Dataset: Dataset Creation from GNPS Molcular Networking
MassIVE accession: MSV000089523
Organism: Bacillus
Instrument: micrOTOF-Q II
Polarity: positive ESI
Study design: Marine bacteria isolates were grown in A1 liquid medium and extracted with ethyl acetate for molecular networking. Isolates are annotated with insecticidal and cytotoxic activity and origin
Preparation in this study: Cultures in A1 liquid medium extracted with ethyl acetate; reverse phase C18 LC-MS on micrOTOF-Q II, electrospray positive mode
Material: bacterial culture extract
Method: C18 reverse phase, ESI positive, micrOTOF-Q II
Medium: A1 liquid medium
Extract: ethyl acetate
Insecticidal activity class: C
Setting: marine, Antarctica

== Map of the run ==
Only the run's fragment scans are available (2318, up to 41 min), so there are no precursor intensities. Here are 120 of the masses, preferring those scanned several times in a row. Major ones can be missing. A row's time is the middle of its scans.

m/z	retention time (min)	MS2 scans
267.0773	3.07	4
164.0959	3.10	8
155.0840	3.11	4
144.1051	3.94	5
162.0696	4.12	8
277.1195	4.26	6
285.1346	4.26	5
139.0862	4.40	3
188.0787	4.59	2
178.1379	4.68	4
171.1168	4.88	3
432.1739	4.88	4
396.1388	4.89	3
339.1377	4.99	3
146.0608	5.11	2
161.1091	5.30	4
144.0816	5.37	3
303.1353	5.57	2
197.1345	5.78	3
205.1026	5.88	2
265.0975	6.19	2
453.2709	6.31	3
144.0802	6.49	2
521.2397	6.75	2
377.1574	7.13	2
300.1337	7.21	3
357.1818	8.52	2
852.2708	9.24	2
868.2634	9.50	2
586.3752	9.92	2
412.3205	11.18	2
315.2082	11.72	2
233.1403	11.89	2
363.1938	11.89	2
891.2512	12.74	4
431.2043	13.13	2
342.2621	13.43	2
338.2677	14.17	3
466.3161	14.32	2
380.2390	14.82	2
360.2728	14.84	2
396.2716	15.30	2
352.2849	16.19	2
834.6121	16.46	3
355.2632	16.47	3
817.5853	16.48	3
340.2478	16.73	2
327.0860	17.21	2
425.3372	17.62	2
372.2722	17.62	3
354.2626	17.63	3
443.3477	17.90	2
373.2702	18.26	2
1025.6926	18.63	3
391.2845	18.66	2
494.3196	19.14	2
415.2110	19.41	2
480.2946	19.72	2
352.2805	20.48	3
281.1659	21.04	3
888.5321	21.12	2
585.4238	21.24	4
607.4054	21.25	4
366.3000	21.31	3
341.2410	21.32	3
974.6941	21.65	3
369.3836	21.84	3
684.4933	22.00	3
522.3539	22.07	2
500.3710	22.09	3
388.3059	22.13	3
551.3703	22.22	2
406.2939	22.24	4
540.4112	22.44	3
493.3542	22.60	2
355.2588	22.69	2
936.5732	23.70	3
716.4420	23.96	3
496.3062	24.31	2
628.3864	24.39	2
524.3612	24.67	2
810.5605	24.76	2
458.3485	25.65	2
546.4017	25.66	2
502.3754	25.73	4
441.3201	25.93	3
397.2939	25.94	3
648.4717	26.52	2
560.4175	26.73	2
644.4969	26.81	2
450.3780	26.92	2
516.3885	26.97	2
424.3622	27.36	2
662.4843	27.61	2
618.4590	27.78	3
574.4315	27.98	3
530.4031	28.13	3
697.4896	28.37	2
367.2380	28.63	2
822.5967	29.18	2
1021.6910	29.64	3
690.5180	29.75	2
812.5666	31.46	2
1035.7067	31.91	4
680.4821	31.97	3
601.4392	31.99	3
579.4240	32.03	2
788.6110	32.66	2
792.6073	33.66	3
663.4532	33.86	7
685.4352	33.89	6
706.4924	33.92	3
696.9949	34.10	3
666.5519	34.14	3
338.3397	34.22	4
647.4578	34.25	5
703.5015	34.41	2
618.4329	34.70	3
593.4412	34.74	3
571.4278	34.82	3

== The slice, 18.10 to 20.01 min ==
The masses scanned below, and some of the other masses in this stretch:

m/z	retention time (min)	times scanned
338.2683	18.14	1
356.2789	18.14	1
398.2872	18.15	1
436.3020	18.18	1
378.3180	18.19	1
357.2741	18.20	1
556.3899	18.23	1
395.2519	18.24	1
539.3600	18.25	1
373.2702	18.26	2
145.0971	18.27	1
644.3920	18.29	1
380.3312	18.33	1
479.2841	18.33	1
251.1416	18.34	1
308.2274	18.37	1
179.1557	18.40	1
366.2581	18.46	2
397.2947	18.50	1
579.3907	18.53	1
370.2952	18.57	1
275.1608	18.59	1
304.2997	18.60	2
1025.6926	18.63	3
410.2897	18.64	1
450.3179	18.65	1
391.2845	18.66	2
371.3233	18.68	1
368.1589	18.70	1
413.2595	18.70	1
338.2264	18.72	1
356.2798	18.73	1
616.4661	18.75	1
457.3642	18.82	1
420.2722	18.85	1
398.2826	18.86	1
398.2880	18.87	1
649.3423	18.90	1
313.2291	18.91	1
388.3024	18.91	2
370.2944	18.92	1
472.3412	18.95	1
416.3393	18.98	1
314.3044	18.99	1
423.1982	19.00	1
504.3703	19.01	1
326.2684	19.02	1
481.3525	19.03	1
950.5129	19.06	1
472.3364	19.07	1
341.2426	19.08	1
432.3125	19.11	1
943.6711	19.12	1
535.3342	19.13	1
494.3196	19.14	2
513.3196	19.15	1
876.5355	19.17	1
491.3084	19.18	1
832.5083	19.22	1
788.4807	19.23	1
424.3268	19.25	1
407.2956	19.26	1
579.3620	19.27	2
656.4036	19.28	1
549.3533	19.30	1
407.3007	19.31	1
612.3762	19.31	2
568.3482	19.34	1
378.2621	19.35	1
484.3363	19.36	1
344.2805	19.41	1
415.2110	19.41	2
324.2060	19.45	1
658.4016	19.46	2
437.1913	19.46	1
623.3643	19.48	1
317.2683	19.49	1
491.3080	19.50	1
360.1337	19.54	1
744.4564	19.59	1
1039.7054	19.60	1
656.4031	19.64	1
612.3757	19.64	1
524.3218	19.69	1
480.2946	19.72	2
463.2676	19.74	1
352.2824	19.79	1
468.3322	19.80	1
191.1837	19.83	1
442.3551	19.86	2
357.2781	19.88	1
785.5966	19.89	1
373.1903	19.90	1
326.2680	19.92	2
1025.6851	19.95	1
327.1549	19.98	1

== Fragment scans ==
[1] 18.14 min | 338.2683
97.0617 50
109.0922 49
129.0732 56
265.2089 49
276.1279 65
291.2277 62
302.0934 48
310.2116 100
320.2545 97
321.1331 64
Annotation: Best ion formula, uncertain: C20H36NO3+. Much of the strong signal is not assigned to this ion.

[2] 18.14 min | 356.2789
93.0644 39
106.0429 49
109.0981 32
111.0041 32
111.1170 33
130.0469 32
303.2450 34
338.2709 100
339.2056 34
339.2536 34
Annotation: Best ion formula, uncertain: C20H38NO4+. Much of the strong signal is not assigned to this ion.

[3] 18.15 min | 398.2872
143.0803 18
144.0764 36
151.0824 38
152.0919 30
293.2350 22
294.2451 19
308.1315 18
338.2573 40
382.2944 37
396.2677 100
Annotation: Formula: undetermined. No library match.

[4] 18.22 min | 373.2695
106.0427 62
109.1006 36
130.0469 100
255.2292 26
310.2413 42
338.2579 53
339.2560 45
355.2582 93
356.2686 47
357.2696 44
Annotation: Mass differences fit H2O to 355.2582. Formula: undetermined. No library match.

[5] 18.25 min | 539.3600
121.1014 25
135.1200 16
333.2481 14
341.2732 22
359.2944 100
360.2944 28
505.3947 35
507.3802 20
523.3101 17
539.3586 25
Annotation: Mass differences fit C6H12O6 to 359.2944. By mass alone: 121.1014 C9H13+. Formula: undetermined. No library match.

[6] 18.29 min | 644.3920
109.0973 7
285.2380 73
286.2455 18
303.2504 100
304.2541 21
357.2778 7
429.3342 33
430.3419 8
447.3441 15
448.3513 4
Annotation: Best ion formula, uncertain: C29H58NO14+.
Annotated peaks:
447.3441 C28H47O4+
429.3342 C28H45O3+
303.2504 C17H35O4+
285.2380 C17H33O3+

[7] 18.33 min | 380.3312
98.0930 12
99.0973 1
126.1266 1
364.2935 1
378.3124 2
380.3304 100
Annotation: Best ion formula, uncertain: C27H42N+. A better scan would help confirm this.

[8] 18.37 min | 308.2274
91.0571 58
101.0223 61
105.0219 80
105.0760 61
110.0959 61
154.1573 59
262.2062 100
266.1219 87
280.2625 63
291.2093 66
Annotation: By mass alone: 154.1573 C10H20N+. Formula: undetermined. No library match.

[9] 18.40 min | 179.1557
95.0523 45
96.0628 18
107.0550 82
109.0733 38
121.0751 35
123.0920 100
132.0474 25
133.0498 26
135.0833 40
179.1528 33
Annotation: Best ion formula, uncertain: C11H19N2+. A better scan would help confirm this. Much of the strong signal is not assigned to this ion.

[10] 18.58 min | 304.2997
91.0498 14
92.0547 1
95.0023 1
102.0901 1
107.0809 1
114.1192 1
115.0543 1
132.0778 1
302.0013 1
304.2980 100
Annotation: Best ion formula, uncertain: C21H38N+. A better scan would help confirm this.

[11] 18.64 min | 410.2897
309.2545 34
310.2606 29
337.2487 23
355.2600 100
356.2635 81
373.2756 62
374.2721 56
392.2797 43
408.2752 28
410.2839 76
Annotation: Best ion formula, uncertain: C23H40NO5+.

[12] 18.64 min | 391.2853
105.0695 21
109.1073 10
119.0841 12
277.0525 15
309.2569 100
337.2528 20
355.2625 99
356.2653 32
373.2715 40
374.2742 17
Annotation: Ion C24H39O4+, likely [M+H]+ of C24H38O4; structure open. (p = 0.86). Class: Steroids and steroid derivatives.
Annotated peaks:
373.2715 C24H37O3+ loss of H2O
355.2625 C24H35O2+ loss of 2 H2O
337.2528 C24H33O+ loss of 3 H2O
309.2569 C23H33+
119.0841 C9H11+
105.0695 C8H9+

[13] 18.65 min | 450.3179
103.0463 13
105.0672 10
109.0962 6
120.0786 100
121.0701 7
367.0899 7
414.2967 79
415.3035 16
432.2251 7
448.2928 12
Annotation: Mass differences fit 2 H2O to 414.2967. Formula: undetermined. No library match.

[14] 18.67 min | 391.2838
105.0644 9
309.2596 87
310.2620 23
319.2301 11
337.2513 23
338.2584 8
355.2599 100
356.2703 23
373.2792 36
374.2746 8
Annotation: Tentatively 12-Ketolithocholic acid, CC(CCC(=O)O)C1CCC2C3CCC4CC(O)CCC4(C)C3CC(=O)C12C (C24H38O4, [M+H]+). (p = 0.55). Class: Steroids and steroid derivatives.
Candidates for C24H38O4 [M+H]+, with the chance of each:
12-Ketolithocholic acid, CC(CCC(=O)O)C1CCC2C3CCC4CC(O)CCC4(C)C3CC(=O)C12C (0.55)
CC(CCC(=O)O)C1CCC2C3CCC4CCCCC4(C)C3C(=O)C(O)C12C (0.07)
3beta-Hydroxy-11-oxo-5beta-cholan-24-oic Acid, CC(CCC(=O)O)C1CCC2C3CCC4CC(O)CCC4(C)C3C(=O)CC12C (0.04)
3a,7k-chenodeoxy-cholic-acid, CC(CCC(=O)O)C1CCC2C3C(=O)CC4CC(O)CCC4(C)C3CCC12C (0.04)
7beta-Hydroxy-12-oxo-5beta-cholan-24-oic Acid, CC(CCC(=O)O)C1CCC2C3C(O)CC4CCCCC4(C)C3CC(=O)C12C (0.04)
none of these (0.26)
Annotated peaks:
355.2599 C24H35O2+ loss of 2 H2O
337.2513 C24H33O+ loss of 3 H2O
309.2596 C23H33+

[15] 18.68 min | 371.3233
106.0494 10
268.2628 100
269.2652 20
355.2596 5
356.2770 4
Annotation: Formula candidates: C21H43N2O3+ 0.13. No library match.

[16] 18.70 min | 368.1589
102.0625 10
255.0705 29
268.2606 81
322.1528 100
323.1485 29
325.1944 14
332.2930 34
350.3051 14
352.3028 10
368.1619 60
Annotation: Mass differences fit CH2O2 to 322.1528. Formula: undetermined. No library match.

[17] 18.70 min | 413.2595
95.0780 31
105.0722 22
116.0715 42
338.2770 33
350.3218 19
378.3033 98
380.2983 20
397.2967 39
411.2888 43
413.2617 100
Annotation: By mass alone: 116.0715 C5H10NO2+. Formula: undetermined. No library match.

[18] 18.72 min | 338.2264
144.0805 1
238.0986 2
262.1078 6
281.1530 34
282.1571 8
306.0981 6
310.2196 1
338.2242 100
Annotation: Formula candidates: C19H33NO2P+ 0.30. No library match.

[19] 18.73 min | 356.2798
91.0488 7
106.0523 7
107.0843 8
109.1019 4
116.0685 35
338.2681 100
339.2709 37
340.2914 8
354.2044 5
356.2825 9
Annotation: Ion C20H38NO4+, likely [M+H]+ of C20H37NO4; structure open. (p = 0.83).
Annotated peaks:
338.2681 C20H36NO3+ loss of H2O
116.0685 C5H10NO2+
109.1019 C8H13+
107.0843 C8H11+

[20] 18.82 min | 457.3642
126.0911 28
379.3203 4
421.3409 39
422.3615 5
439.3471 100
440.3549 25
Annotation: Best ion formula, uncertain: C25H49N2O5+. (p = 0.57).
Candidates for C25H48N2O5 [M+H]+, with the chance of each:
CCCCCCCCCN1C(=O)N(CCCCCCCCC)C2C(O)C(O)C(O)C(O)C21 (0.21)
none of these (0.79)
Annotated peaks:
439.3471 C25H47N2O4+ loss of H2O
421.3409 C25H45N2O3+ loss of 2 H2O
379.3203 C24H43O3+ loss of CH6N2O2
126.0911 C7H12NO+

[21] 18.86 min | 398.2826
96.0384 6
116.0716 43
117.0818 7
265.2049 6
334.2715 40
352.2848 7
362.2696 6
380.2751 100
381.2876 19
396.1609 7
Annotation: By mass alone: 116.0716 C5H10NO2+. Formula candidates: C21H40N3O2S+ 0.15. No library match.

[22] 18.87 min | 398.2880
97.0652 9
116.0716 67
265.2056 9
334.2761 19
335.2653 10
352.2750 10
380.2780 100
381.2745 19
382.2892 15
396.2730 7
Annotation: Mass differences fit H2O to 380.2780. By mass alone: 116.0716 C5H10NO2+. Formula: undetermined. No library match.

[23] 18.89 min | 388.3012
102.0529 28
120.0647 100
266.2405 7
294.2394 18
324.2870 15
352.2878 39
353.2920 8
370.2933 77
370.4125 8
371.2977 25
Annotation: Ion C21H42NO5+, likely [M+H]+ of C21H41NO5; structure open. A better scan would help confirm this. (p = 0.84).
Annotated peaks:
370.2933 C21H40NO4+ loss of H2O
324.2870 C20H38NO2+ loss of CH2O2 + H2O
294.2394 C18H32NO2+
120.0647 C4H10NO3+
102.0529 C4H8NO2+

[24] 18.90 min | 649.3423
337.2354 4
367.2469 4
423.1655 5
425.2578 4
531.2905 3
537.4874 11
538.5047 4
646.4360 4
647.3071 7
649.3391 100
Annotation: The ion is C29H54NaO14+. Another ion of the same compound would help confirm this.

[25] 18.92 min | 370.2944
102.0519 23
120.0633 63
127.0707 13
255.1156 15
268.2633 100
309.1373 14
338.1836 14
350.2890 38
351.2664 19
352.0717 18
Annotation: Best ion formula, uncertain: C21H40NO4+. Much of the strong signal is not assigned to this ion.

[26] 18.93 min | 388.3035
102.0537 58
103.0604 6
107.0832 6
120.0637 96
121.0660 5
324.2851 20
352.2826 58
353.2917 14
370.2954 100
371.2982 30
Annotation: Ion C21H42NO5+, likely [M+H]+ of C21H41NO5; structure open. (p = 0.91). Class: Carboxylic acids and derivatives.
Annotated peaks:
370.2954 C21H40NO4+ loss of H2O
352.2826 C21H38NO3+ loss of 2 H2O
324.2851 C20H38NO2+ loss of CH2O2 + H2O
120.0637 C4H10NO3+
107.0832 C8H11+
102.0537 C4H8NO2+

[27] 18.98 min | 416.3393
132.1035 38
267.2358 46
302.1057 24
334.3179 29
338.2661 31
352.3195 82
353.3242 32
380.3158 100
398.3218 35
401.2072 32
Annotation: Best ion formula, uncertain: C23H46NO5+. (p = 0.57).
Annotated peaks:
398.3218 C23H44NO4+ loss of H2O
380.3158 C23H42NO3+ loss of 2 H2O
352.3195 C22H42NO2+ loss of CH2O2 + H2O
338.2661 C20H36NO3+

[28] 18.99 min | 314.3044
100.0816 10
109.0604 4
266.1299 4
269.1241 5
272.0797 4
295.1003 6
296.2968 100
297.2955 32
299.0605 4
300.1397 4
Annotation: Best ion formula, uncertain: C19H40NO2+. A better scan would help confirm this. (p = 0.81).
Annotated peaks:
296.2968 C19H38NO+ loss of H2O

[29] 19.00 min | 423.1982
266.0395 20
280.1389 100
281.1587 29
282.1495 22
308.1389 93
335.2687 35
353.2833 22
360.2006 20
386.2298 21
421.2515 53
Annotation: Best ion formula, uncertain: C23H27N4O4+. A better scan would help confirm this.

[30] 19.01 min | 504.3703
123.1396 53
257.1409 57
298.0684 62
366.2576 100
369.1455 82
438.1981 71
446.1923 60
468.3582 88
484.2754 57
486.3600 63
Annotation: Best ion formula, uncertain: C30H50NO5+. A better scan would help confirm this. Much of the strong signal is not assigned to this ion.

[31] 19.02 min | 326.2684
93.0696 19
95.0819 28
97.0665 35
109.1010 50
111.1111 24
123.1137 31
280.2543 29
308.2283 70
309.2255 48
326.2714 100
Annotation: Best ion formula, uncertain: C19H36NO3+. Much of the strong signal is not assigned to this ion.

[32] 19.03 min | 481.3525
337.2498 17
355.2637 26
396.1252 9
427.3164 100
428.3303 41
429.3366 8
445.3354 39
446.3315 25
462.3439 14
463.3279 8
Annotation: Best ion formula, uncertain: C28H49O6+. (p = 0.73). Class: Steroids and steroid derivatives. A better scan would help confirm this.
Annotated peaks:
427.3164 C28H43O3+ loss of 3 H2O

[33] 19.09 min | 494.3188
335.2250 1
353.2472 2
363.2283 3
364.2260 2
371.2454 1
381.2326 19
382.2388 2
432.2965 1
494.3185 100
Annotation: Formula candidates: C31H45NO2P+ 0.08. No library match.

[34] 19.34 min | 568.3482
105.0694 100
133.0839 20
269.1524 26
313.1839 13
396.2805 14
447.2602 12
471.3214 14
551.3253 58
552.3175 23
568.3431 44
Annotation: Formula candidates: C30H50NO9+ 0.49. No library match.

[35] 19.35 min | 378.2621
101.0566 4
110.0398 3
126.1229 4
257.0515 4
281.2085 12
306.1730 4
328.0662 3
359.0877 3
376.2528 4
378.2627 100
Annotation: Formula: undetermined. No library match.

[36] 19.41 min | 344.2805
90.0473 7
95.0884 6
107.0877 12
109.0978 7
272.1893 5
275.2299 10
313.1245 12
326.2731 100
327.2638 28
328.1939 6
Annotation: Best ion formula, uncertain: C19H38NO4+.

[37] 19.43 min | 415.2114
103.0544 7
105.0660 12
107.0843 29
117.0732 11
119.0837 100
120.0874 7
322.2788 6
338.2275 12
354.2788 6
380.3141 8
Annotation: Ion C24H31O6+, likely [M+H]+ of C24H30O6; structure open. (p = 0.81).
Annotated peaks:
119.0837 C9H11+
107.0843 C8H11+
103.0544 C8H7+

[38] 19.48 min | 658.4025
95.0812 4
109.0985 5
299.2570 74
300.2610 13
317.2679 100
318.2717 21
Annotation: Best ion formula, uncertain: C30H60NO14+.
Annotated peaks:
317.2679 C18H37O4+
299.2570 C18H35O3+

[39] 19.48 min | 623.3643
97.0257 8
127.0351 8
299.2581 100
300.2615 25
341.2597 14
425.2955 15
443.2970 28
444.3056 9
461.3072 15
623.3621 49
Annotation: Mass differences fit C6H10O5 to 461.3072, C6H12O6 to 443.2970, C12H20O10 to 299.2581. Formula: undetermined. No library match.

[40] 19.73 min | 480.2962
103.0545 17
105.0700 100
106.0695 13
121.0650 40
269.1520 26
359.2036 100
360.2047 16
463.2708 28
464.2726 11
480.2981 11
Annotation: Mass differences fit NH3 to 463.2708. Formula: undetermined. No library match.

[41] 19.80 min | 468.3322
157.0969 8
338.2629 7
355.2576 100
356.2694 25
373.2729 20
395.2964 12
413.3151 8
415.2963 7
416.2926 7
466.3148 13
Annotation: Best ion formula, uncertain: C26H46NO6+. (p = 0.59). Class: Steroids and steroid derivatives.
Annotated peaks:
373.2729 C24H37O3+
355.2576 C24H35O2+

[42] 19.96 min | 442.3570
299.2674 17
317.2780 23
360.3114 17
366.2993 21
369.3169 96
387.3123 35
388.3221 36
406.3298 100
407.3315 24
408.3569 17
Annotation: Mass differences fit 3 H2O to 388.3221. Formula: undetermined. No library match.

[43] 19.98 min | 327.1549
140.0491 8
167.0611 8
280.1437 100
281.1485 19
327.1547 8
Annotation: Formula candidates: C15H23N2O6+ 0.70. If right, neutral C15H22N2O6, [M+H]+. Under C15H23N2O6+: fragments: 167.0611 C11H7N2+, 140.0491 C10H6N+. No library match.

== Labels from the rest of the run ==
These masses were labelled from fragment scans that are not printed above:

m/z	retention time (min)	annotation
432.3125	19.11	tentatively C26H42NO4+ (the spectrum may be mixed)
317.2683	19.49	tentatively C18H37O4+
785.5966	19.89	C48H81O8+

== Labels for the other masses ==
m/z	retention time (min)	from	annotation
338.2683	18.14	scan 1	tentatively C20H36NO3+ (the spectrum may be mixed)
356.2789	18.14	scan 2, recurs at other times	tentatively C20H38NO4+ (the spectrum may be mixed) (perhaps background, or a peak's tail)
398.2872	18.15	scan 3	not assigned
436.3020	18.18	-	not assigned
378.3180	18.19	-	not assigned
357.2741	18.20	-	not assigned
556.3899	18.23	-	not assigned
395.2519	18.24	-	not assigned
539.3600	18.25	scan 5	not assigned
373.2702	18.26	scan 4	not assigned
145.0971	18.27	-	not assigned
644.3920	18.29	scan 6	tentatively C29H58NO14+
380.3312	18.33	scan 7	tentatively C27H42N+
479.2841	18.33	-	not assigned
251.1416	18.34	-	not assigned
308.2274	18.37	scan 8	not assigned
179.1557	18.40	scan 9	tentatively C11H19N2+ (the spectrum may be mixed)
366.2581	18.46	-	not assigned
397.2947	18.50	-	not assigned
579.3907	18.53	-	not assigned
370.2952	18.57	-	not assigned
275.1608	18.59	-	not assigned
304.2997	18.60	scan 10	tentatively C21H38N+
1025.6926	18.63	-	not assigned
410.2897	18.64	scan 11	tentatively C23H40NO5+
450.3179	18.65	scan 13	not assigned
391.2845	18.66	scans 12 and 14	tentatively 12-Ketolithocholic acid, C24H38O4 [M+H]+
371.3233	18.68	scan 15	not assigned
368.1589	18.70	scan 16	not assigned
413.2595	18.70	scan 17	not assigned
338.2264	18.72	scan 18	not assigned
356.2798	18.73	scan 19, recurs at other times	probably C20H37NO4 [M+H]+ (perhaps background, or a peak's tail)
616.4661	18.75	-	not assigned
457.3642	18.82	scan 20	tentatively C25H49N2O5+
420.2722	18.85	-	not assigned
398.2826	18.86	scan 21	not assigned
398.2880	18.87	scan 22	not assigned
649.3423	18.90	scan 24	probably C29H54NaO14+
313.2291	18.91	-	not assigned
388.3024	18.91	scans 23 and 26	probably C21H41NO5 [M+H]+
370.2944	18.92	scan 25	tentatively C21H40NO4+ (the spectrum may be mixed)
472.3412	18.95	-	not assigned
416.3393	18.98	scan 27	tentatively C23H46NO5+
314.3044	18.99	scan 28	tentatively C19H40NO2+
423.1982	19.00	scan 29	tentatively C23H27N4O4+
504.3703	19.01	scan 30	tentatively C30H50NO5+ (the spectrum may be mixed)
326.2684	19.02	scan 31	tentatively C19H36NO3+ (the spectrum may be mixed)
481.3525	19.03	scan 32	tentatively C28H49O6+
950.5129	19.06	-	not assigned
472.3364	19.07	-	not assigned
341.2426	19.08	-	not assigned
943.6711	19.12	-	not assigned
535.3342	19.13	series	probably a PEG-type polymer or detergent, in a series with steps of C2H4O
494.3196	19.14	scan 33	not assigned
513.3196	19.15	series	probably a PEG-type polymer or detergent, in a series with steps of C2H4O
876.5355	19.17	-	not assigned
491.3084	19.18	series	probably a PEG-type polymer or detergent, in a series with steps of C2H4O
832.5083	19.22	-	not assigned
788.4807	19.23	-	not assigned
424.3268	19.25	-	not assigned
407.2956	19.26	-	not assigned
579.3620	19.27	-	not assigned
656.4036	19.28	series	probably a PEG-type polymer or detergent, in a series with steps of C2H4O
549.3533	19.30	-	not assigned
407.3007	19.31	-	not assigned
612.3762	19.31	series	probably a PEG-type polymer or detergent, in a series with steps of C2H4O
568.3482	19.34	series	probably a PEG-type polymer or detergent, in a series with steps of C2H4O
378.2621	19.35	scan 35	not assigned
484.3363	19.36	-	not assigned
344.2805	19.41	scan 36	tentatively C19H38NO4+
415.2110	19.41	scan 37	probably C24H30O6 [M+H]+
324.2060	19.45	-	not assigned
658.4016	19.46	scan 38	tentatively C30H60NO14+
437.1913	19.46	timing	probably [M+Na]+ of the molecule that gives 415.2110 (C24H30O6)
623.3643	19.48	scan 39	not assigned
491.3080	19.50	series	probably a PEG-type polymer or detergent, in a series with steps of C2H4O
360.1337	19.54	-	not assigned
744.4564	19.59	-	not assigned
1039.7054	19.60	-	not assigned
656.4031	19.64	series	probably a PEG-type polymer or detergent, in a series with steps of C2H4O
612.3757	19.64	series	probably a PEG-type polymer or detergent, in a series with steps of C2H4O
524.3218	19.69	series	probably a PEG-type polymer or detergent, in a series with steps of C2H4O
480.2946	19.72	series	probably a PEG-type polymer or detergent, in a series with steps of C2H4O
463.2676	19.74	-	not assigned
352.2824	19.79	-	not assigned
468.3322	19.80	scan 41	tentatively C26H46NO6+
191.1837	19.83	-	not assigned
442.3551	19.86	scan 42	not assigned
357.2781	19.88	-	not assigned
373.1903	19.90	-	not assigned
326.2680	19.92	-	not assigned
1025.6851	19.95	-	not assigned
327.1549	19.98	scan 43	not assigned

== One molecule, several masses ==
- At 19.41 min, 2 masses probably come from one molecule, C24H30O6: 415.2110 [M+H]+ and 437.1913 [M+Na]+.